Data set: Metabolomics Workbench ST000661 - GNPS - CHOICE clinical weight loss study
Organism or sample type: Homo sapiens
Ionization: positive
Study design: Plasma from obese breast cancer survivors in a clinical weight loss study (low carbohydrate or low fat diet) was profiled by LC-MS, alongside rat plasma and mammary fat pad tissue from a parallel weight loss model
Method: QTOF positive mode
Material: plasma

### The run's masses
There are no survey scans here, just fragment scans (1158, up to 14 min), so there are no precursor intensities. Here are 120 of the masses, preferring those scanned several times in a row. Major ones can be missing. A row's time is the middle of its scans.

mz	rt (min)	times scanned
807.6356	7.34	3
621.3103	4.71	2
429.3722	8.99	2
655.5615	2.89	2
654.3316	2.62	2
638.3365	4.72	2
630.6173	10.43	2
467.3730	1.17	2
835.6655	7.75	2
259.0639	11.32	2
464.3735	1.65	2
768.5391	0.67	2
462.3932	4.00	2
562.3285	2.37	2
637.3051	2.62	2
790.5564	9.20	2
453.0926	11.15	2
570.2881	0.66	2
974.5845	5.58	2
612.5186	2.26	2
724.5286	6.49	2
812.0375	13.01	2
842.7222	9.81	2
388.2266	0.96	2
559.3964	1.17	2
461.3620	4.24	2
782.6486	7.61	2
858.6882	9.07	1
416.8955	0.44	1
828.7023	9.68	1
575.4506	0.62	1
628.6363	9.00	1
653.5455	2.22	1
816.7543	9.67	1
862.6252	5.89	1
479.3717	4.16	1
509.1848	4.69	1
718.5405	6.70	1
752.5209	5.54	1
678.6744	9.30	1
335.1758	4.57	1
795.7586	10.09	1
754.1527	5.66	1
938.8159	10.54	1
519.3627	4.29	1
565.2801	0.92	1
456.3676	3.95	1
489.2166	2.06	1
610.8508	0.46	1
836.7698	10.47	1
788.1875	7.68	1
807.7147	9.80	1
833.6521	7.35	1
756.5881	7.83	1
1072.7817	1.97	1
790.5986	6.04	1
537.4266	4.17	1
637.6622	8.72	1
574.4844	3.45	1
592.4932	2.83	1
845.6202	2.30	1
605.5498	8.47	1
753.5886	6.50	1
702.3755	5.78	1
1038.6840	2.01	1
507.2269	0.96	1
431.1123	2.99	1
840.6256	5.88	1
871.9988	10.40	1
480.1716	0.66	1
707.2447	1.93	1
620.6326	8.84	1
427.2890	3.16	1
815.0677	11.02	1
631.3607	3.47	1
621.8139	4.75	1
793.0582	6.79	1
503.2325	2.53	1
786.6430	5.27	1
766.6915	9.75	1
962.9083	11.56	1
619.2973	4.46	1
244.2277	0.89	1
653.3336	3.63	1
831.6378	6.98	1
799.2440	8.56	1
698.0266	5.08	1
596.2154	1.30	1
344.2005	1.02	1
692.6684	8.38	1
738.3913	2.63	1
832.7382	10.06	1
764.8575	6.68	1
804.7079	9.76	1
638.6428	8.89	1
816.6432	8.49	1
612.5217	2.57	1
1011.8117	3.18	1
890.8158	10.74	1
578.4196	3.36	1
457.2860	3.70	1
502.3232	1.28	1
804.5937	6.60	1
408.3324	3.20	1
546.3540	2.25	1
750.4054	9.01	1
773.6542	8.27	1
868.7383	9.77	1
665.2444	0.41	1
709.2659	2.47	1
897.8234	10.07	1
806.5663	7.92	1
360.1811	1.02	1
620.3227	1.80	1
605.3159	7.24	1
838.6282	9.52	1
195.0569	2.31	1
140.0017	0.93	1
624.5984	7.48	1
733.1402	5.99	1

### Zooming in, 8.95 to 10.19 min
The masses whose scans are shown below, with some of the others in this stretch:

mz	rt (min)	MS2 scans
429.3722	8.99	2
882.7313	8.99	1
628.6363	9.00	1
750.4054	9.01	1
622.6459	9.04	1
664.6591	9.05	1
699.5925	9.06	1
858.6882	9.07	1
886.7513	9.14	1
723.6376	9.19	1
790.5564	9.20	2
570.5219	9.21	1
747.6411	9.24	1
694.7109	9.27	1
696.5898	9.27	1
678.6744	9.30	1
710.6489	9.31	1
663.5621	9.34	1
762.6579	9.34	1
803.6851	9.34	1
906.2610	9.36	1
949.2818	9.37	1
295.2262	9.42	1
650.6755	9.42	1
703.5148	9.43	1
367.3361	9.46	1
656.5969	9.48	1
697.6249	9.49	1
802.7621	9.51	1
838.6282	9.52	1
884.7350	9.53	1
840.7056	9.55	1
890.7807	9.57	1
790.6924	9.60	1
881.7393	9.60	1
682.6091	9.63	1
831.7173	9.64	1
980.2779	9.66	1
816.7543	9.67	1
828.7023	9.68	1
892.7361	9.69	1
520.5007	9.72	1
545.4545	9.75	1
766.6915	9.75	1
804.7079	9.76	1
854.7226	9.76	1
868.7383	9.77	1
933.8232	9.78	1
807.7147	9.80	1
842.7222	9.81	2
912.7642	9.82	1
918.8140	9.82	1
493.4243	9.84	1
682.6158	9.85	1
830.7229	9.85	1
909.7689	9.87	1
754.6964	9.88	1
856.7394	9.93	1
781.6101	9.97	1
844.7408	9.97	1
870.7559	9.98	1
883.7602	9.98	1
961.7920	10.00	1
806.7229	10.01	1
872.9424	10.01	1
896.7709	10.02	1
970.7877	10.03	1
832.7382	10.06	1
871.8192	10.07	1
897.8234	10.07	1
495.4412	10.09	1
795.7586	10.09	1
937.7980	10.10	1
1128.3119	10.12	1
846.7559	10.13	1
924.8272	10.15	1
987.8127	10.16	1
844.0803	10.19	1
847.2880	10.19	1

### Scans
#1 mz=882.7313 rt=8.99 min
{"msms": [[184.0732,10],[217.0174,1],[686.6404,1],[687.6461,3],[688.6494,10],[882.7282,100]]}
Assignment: Lipid: PC O-44:3 (C52H100NO7P, [M+H]+). Sum composition; the individual chains are not resolved.
Peak assignments:
882.7282 C52H101NO7P+ (precursor)
184.0732 C5H15NO4P+

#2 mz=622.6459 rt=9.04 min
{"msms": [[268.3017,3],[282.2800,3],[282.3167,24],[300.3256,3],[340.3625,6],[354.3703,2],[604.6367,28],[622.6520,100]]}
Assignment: Ion C41H84NO2+, likely [M+H]+ of C41H83NO2; structure open.
Peak assignments:
622.6520 C41H84NO2+ (precursor)
604.6367 C41H82NO+ loss of H2O
300.3256 C19H42NO+
282.3167 C19H40N+
282.2800 C18H36NO+
268.3017 C18H38N+
Ranked candidates for C41H83NO2 [M+H]+:
CCCCCCCCCCCCCCCCCCCCCCC(=O)NC(C)C(O)CCCCCCCCCCCCCCC (in silico), p=0.11
none of these, p=0.89

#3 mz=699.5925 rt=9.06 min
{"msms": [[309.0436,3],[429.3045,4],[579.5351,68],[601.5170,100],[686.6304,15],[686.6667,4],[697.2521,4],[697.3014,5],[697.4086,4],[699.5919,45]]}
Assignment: Likely inorganic or metal-containing ion.

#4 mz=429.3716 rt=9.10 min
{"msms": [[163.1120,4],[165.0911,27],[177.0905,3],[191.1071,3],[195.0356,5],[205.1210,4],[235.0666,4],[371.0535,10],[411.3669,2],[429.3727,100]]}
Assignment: Ion C29H49O2+, likely [M+H]+ of C29H48O2; structure open. Class: Prenol lipids.
Peak assignments:
429.3727 C29H49O2+ (precursor)
191.1071 C12H15O2+
177.0905 C11H13O2+
165.0911 C10H13O2+
163.1120 C11H15O+
Ranked candidates for C29H48O2 [M+H]+:
Cc1c(C)c2c(c(C)c1O)CCC(C)(C=CCC(C)CCCC(C)CCCC(C)C)O2, p=0.25
C=C(C)C(CCC(C)CCCC(C)C)CCC1(C)CCc2c(C)c(O)c(C)c(C)c2O1, p=0.03
none of these, p=0.72

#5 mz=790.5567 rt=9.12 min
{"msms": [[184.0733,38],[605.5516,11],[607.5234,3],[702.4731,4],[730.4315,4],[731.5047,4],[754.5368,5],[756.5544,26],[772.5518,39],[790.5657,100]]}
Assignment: Best ion formula, uncertain: C42H81NO10P+.
Peak assignments:
790.5657 C42H81NO10P+ (precursor)
772.5518 C42H79NO9P+ loss of H2O
754.5368 C42H77NO8P+ loss of 2 H2O
702.4731 C37H69NO9P+ loss of C5H12O
607.5234 C38H72O3P+
605.5516 C39H73O4+
184.0733 C5H15NO4P+

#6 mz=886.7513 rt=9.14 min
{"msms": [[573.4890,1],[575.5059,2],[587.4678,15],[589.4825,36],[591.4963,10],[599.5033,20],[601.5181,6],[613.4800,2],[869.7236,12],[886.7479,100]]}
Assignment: Best ion formula, uncertain: C55H100NO7+.
Peak assignments:
886.7479 C55H100NO7+ (precursor)
869.7236 C55H97O7+ loss of NH3
613.4800 C39H65O5+
601.5181 C39H69O4+
599.5033 C39H67O4+
591.4963 C37H67O5+
589.4825 C37H65O5+
587.4678 C37H63O5+
575.5059 C37H67O4+

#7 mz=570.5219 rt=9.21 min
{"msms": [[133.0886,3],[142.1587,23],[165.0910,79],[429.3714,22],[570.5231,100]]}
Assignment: Composition C38H68NO2+; not identified further. Class: Prenol lipids.
Peak assignments:
570.5231 C38H68NO2+ (precursor)
429.3714 C29H49O2+
165.0910 C10H13O2+
142.1587 C9H20N+

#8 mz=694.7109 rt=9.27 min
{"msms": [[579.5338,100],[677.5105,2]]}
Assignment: Likely inorganic or metal-containing ion.

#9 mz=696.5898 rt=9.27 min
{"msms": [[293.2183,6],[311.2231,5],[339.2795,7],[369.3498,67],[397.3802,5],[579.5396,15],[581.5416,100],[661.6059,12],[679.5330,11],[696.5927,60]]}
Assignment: Best ion formula, uncertain: C45H78NO4+. Class: Steroids and steroid derivatives. This scan alone may not settle the call.
Peak assignments:
696.5927 C45H78NO4+ (precursor)
579.5396 C40H69NO+•
311.2231 C18H31O4+

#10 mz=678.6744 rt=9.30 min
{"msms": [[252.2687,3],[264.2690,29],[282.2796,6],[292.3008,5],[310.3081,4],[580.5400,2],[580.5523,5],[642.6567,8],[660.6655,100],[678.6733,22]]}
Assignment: Tentatively the lipid Cer 44:1;O2 (C44H87NO3, [M+H]+).
Peak assignments:
678.6733 C44H88NO3+ (precursor)
660.6655 C44H86NO2+ loss of H2O
642.6567 C44H84NO+ loss of 2 H2O
292.3008 C20H38N+
282.2796 C18H36NO+
264.2690 C18H34N+

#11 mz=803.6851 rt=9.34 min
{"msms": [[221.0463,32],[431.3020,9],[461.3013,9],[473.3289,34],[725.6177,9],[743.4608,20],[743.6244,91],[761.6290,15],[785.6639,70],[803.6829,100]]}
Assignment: Best ion formula, uncertain: C49H91N2O6+. This ion alone may not settle the call.

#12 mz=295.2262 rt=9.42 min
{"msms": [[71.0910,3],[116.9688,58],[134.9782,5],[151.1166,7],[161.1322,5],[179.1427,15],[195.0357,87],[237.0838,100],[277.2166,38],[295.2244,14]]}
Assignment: Best ion formula, uncertain: C18H31O3+. This ion alone may not settle the call. Some main peaks are unassigned, so the spectrum may be mixed.

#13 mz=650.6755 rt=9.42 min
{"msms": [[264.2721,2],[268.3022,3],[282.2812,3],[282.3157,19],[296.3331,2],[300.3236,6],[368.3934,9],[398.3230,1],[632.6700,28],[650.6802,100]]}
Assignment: Ion C43H88NO2+, likely [M+H]+ of C43H87NO2; structure open. Class: Sphingolipids.
Peak assignments:
650.6802 C43H88NO2+ (precursor)
632.6700 C43H86NO+ loss of H2O
296.3331 C20H42N+
282.3157 C19H40N+
282.2812 C18H36NO+
Ranked candidates for C43H87NO2 [M+H]+:
CCCCCCCCCCCCCCCCCCCCCCCC(=O)NC(CC)C(O)CCCCCCCCCCCCCCC (in silico), p=0.08
CCCCCCCCCCCCCCCCCCCCCCCC(=O)NC(C)C(O)CCCCCCCCCCCCCCCC (in silico), p=0.07
none of these, p=0.85

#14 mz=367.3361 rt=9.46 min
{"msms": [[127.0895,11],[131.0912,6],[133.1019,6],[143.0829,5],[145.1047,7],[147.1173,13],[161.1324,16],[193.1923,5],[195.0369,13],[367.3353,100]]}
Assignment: Best ion formula, uncertain: C27H43+.

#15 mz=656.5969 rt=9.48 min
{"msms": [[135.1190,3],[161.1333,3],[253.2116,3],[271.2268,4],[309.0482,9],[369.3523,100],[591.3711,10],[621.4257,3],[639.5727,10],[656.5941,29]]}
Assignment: Ion C43H78NO3+, likely [M+NH4]+ of C43H74O3; structure open. Class: Steroids and steroid derivatives.
Peak assignments:
656.5941 C43H78NO3+ (precursor)
639.5727 C43H75O3+ loss of NH3
369.3523 C27H45+
271.2268 C16H31O3+

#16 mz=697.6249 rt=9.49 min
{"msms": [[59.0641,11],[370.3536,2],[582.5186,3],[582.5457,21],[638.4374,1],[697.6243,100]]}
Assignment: Best ion formula, uncertain: C45H81N2O3+. This ion alone may not settle the call.
Peak assignments:
697.6243 C45H81N2O3+ (precursor)
582.5457 C39H70N2O+•
582.5186 C43H66+•

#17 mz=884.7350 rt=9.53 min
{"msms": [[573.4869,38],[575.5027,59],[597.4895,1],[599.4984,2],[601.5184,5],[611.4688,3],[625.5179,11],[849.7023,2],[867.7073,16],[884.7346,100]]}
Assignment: Best ion formula, uncertain: C55H98NO7+.
Peak assignments:
884.7346 C55H98NO7+ (precursor)
867.7073 C55H95O7+ loss of NH3
625.5179 C41H69O4+
611.4688 C39H63O5+
601.5184 C39H69O4+
575.5027 C37H67O4+
573.4869 C37H65O4+

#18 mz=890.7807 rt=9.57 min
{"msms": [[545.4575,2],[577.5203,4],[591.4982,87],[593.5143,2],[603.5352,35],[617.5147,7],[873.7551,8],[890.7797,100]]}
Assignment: Best ion formula, uncertain: C55H104NO7+.
Peak assignments:
890.7797 C55H104NO7+ (precursor)
873.7551 C55H101O7+ loss of NH3
617.5147 C39H69O5+
603.5352 C39H71O4+
591.4982 C37H67O5+
577.5203 C37H69O4+

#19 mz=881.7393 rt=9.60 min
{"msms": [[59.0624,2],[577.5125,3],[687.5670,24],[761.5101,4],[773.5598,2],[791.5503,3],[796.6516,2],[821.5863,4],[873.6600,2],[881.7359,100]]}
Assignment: Best ion formula, uncertain: C55H97N2O6+. This ion alone may not settle the call.
Peak assignments:
881.7359 C55H97N2O6+ (precursor)
687.5670 C42H75N2O5+

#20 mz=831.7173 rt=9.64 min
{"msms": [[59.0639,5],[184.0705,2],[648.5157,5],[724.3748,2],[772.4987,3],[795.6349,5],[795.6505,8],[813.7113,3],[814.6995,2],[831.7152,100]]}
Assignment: Composition C51H95N2O6+; not identified further. This ion alone may not settle the call.

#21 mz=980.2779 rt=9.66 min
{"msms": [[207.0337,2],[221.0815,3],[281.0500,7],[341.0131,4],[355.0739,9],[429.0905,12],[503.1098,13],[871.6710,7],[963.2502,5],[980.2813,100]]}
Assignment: Likely siloxane background ion.

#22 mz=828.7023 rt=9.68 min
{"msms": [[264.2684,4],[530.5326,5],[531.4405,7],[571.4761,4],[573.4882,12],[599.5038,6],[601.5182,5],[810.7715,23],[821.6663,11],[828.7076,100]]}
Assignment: Best ion formula, uncertain: C52H94NO6+.
Peak assignments:
828.7076 C52H94NO6+ (precursor)
601.5182 C39H69O4+
599.5038 C39H67O4+
573.4882 C37H65O4+
571.4761 C37H63O4+
531.4405 C34H59O4+
530.5326 C36H68NO+
264.2684 C18H34N+

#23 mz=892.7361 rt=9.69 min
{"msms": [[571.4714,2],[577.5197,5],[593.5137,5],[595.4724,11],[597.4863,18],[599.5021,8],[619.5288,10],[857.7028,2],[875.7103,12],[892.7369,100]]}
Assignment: [M+NH4]+ of TG 54:8, C57H94O6 (rule-based lipid annotation).
Peak assignments:
892.7369 C57H98NO6+ (precursor)
875.7103 C57H95O6+ loss of NH3
857.7028 C57H93O5+ loss of H2O + NH3
619.5288 C39H71O5+
599.5021 C39H67O4+
597.4863 C39H65O4+
595.4724 C39H63O4+
593.5137 C37H69O5+
577.5197 C37H69O4+
571.4714 C37H63O4+

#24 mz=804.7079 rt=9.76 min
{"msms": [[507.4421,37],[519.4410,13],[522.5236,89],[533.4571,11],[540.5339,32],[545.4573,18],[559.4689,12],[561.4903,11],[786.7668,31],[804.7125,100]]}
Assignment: Composition C50H94NO6+; not identified further. Class: Glycerolipids.
Peak assignments:
804.7125 C50H94NO6+ (precursor)
561.4903 C36H65O4+
545.4573 C35H61O4+
540.5339 C34H70NO3+
533.4571 C34H61O4+
522.5236 C34H68NO2+
519.4410 C33H59O4+
507.4421 C32H59O4+

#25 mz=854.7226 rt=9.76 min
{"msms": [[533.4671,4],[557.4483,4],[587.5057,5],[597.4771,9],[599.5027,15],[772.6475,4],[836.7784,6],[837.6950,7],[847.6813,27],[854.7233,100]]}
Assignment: Composition C54H96NO6+; not identified further. Class: Glycerolipids.
Peak assignments:
854.7233 C54H96NO6+ (precursor)
837.6950 C54H93O6+ loss of NH3
772.6475 C48H86NO6+ loss of C6H10
599.5027 C39H67O4+
597.4771 C38H63NO4+•
587.5057 C38H67O4+

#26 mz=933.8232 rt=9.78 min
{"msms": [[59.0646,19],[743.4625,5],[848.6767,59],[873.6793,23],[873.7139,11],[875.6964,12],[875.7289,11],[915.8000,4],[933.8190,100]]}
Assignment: Best ion formula, uncertain: C57H109N2O7+. This ion alone may not settle the call.

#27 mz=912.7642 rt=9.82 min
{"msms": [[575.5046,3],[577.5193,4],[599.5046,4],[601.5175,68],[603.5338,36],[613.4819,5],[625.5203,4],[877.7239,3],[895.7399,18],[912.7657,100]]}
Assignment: Best ion formula, uncertain: C57H102NO7+.
Peak assignments:
912.7657 C57H102NO7+ (precursor)
895.7399 C57H99O7+ loss of NH3
625.5203 C41H69O4+
613.4819 C39H65O5+
603.5338 C39H71O4+
601.5175 C39H69O4+
599.5046 C39H67O4+
577.5193 C37H69O4+
575.5046 C37H67O4+

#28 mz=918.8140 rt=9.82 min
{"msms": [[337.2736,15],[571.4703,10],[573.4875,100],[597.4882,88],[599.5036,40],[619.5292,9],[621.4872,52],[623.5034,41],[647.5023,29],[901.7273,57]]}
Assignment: Best ion formula, uncertain: C57H108NO7+.

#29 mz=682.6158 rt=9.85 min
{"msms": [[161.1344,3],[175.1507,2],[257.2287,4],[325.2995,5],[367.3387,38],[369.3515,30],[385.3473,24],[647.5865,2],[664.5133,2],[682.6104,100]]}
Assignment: Probably CE 18:2;O, C45H76O3, as [M+NH4]+. This scan alone may not settle the call.
Peak assignments:
682.6104 C45H80NO3+ (precursor)
385.3473 C27H45O+
369.3515 C27H45+
367.3387 C27H43+

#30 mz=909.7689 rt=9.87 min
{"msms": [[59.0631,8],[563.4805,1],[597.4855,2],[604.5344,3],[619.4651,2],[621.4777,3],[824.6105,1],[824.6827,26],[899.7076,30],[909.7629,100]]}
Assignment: Best ion formula, uncertain: C57H101N2O6+. This ion alone may not settle the call.

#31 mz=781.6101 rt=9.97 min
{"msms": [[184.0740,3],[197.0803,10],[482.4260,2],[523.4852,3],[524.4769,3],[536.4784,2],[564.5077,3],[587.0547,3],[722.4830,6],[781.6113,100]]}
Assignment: No confident match or formula.

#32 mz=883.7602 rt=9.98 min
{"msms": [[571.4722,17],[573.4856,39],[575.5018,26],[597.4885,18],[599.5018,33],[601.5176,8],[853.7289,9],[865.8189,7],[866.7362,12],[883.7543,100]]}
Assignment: Best ion formula, uncertain: C56H100NO6+.

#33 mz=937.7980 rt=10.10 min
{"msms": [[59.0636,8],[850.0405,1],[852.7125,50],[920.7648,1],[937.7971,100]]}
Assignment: Best ion formula, uncertain: C59H110KO5+. This ion alone may not settle the call.

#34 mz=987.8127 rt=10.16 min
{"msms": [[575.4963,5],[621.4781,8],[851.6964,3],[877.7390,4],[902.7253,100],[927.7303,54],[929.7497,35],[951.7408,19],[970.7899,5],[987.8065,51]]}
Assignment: Best ion formula, uncertain: C63H107N2O6+. This ion alone may not settle the call.
Peak assignments:
987.8065 C63H107N2O6+ (precursor)
970.7899 C63H104NO6+ loss of NH3
929.7497 C60H99NO6+•
927.7303 C60H97NO6+•
902.7253 C58H96NO6+ loss of C5H11N
877.7390 C56H97N2O5+
575.4963 C39H63N2O+

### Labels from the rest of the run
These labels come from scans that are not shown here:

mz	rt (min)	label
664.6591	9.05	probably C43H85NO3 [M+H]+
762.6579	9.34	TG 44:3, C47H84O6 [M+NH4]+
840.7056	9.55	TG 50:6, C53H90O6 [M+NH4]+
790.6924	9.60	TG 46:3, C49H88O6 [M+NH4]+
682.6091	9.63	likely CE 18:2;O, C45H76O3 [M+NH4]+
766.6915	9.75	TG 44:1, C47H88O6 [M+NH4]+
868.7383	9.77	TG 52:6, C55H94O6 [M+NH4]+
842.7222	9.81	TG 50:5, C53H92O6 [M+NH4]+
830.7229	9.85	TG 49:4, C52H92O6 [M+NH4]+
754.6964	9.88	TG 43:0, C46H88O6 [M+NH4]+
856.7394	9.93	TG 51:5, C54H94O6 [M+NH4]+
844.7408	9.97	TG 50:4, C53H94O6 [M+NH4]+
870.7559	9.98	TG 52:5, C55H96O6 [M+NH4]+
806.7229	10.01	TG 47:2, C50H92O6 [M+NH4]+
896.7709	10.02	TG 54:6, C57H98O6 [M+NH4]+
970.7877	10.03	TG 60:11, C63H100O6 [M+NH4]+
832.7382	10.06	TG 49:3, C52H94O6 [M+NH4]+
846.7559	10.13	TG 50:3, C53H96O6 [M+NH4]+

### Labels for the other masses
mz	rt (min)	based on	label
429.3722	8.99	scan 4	probably C29H48O2 [M+H]+
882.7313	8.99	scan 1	PC O-44:3, C52H100NO7P [M+H]+
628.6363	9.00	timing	probably [M+H-2H2O]+ of the molecule that gives 664.6591 (C43H85NO3)
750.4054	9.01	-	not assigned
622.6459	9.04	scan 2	probably C41H83NO2 [M+H]+
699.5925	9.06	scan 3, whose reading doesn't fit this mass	not assigned
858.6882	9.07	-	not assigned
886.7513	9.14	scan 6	tentatively C55H100NO7+
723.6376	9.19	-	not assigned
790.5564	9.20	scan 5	tentatively C42H81NO10P+
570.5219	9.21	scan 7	C38H68NO2+
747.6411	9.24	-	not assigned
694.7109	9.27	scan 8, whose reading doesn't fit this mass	not assigned
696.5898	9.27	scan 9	tentatively C45H78NO4+
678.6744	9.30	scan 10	tentatively Cer 44:1;O2, C44H87NO3 [M+H]+
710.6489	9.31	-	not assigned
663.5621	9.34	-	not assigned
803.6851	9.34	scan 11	tentatively C49H91N2O6+
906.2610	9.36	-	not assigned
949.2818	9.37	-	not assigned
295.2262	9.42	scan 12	tentatively C18H31O3+ (the spectrum may be mixed)
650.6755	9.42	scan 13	probably C43H87NO2 [M+H]+
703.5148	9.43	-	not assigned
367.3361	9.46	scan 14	tentatively C27H43+
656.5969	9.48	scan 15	probably C43H74O3 [M+NH4]+
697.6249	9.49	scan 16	tentatively C45H81N2O3+
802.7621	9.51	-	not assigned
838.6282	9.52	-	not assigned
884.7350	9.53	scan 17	tentatively C55H98NO7+
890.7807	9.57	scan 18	tentatively C55H104NO7+
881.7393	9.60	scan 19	tentatively C55H97N2O6+
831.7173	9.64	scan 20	probably C51H95N2O6+
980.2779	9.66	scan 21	probably a siloxane background ion
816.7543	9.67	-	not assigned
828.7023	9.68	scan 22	tentatively C52H94NO6+
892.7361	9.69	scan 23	TG 54:8, C57H94O6 [M+NH4]+
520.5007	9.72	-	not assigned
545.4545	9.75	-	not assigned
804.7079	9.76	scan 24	C50H94NO6+
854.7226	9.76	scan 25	C54H96NO6+
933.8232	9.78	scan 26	tentatively C57H109N2O7+
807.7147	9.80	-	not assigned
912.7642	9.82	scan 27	tentatively C57H102NO7+
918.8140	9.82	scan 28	tentatively C57H108NO7+
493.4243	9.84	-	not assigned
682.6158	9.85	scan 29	likely CE 18:2;O, C45H76O3 [M+NH4]+
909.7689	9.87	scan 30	tentatively C57H101N2O6+
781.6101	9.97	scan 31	not assigned
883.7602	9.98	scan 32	perhaps an isotope peak of C56H100NO6+
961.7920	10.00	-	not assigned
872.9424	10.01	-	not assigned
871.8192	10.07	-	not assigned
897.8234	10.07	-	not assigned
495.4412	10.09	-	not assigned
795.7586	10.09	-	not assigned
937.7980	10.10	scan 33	tentatively C59H110KO5+
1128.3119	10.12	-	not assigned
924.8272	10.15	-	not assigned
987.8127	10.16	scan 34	tentatively C63H107N2O6+
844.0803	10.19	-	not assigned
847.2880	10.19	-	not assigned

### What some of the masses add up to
- At 9.05 min, 2 masses probably come from one molecule, C43H85NO3: 664.6591 [M+H]+ and 628.6363 [M+H-2H2O]+.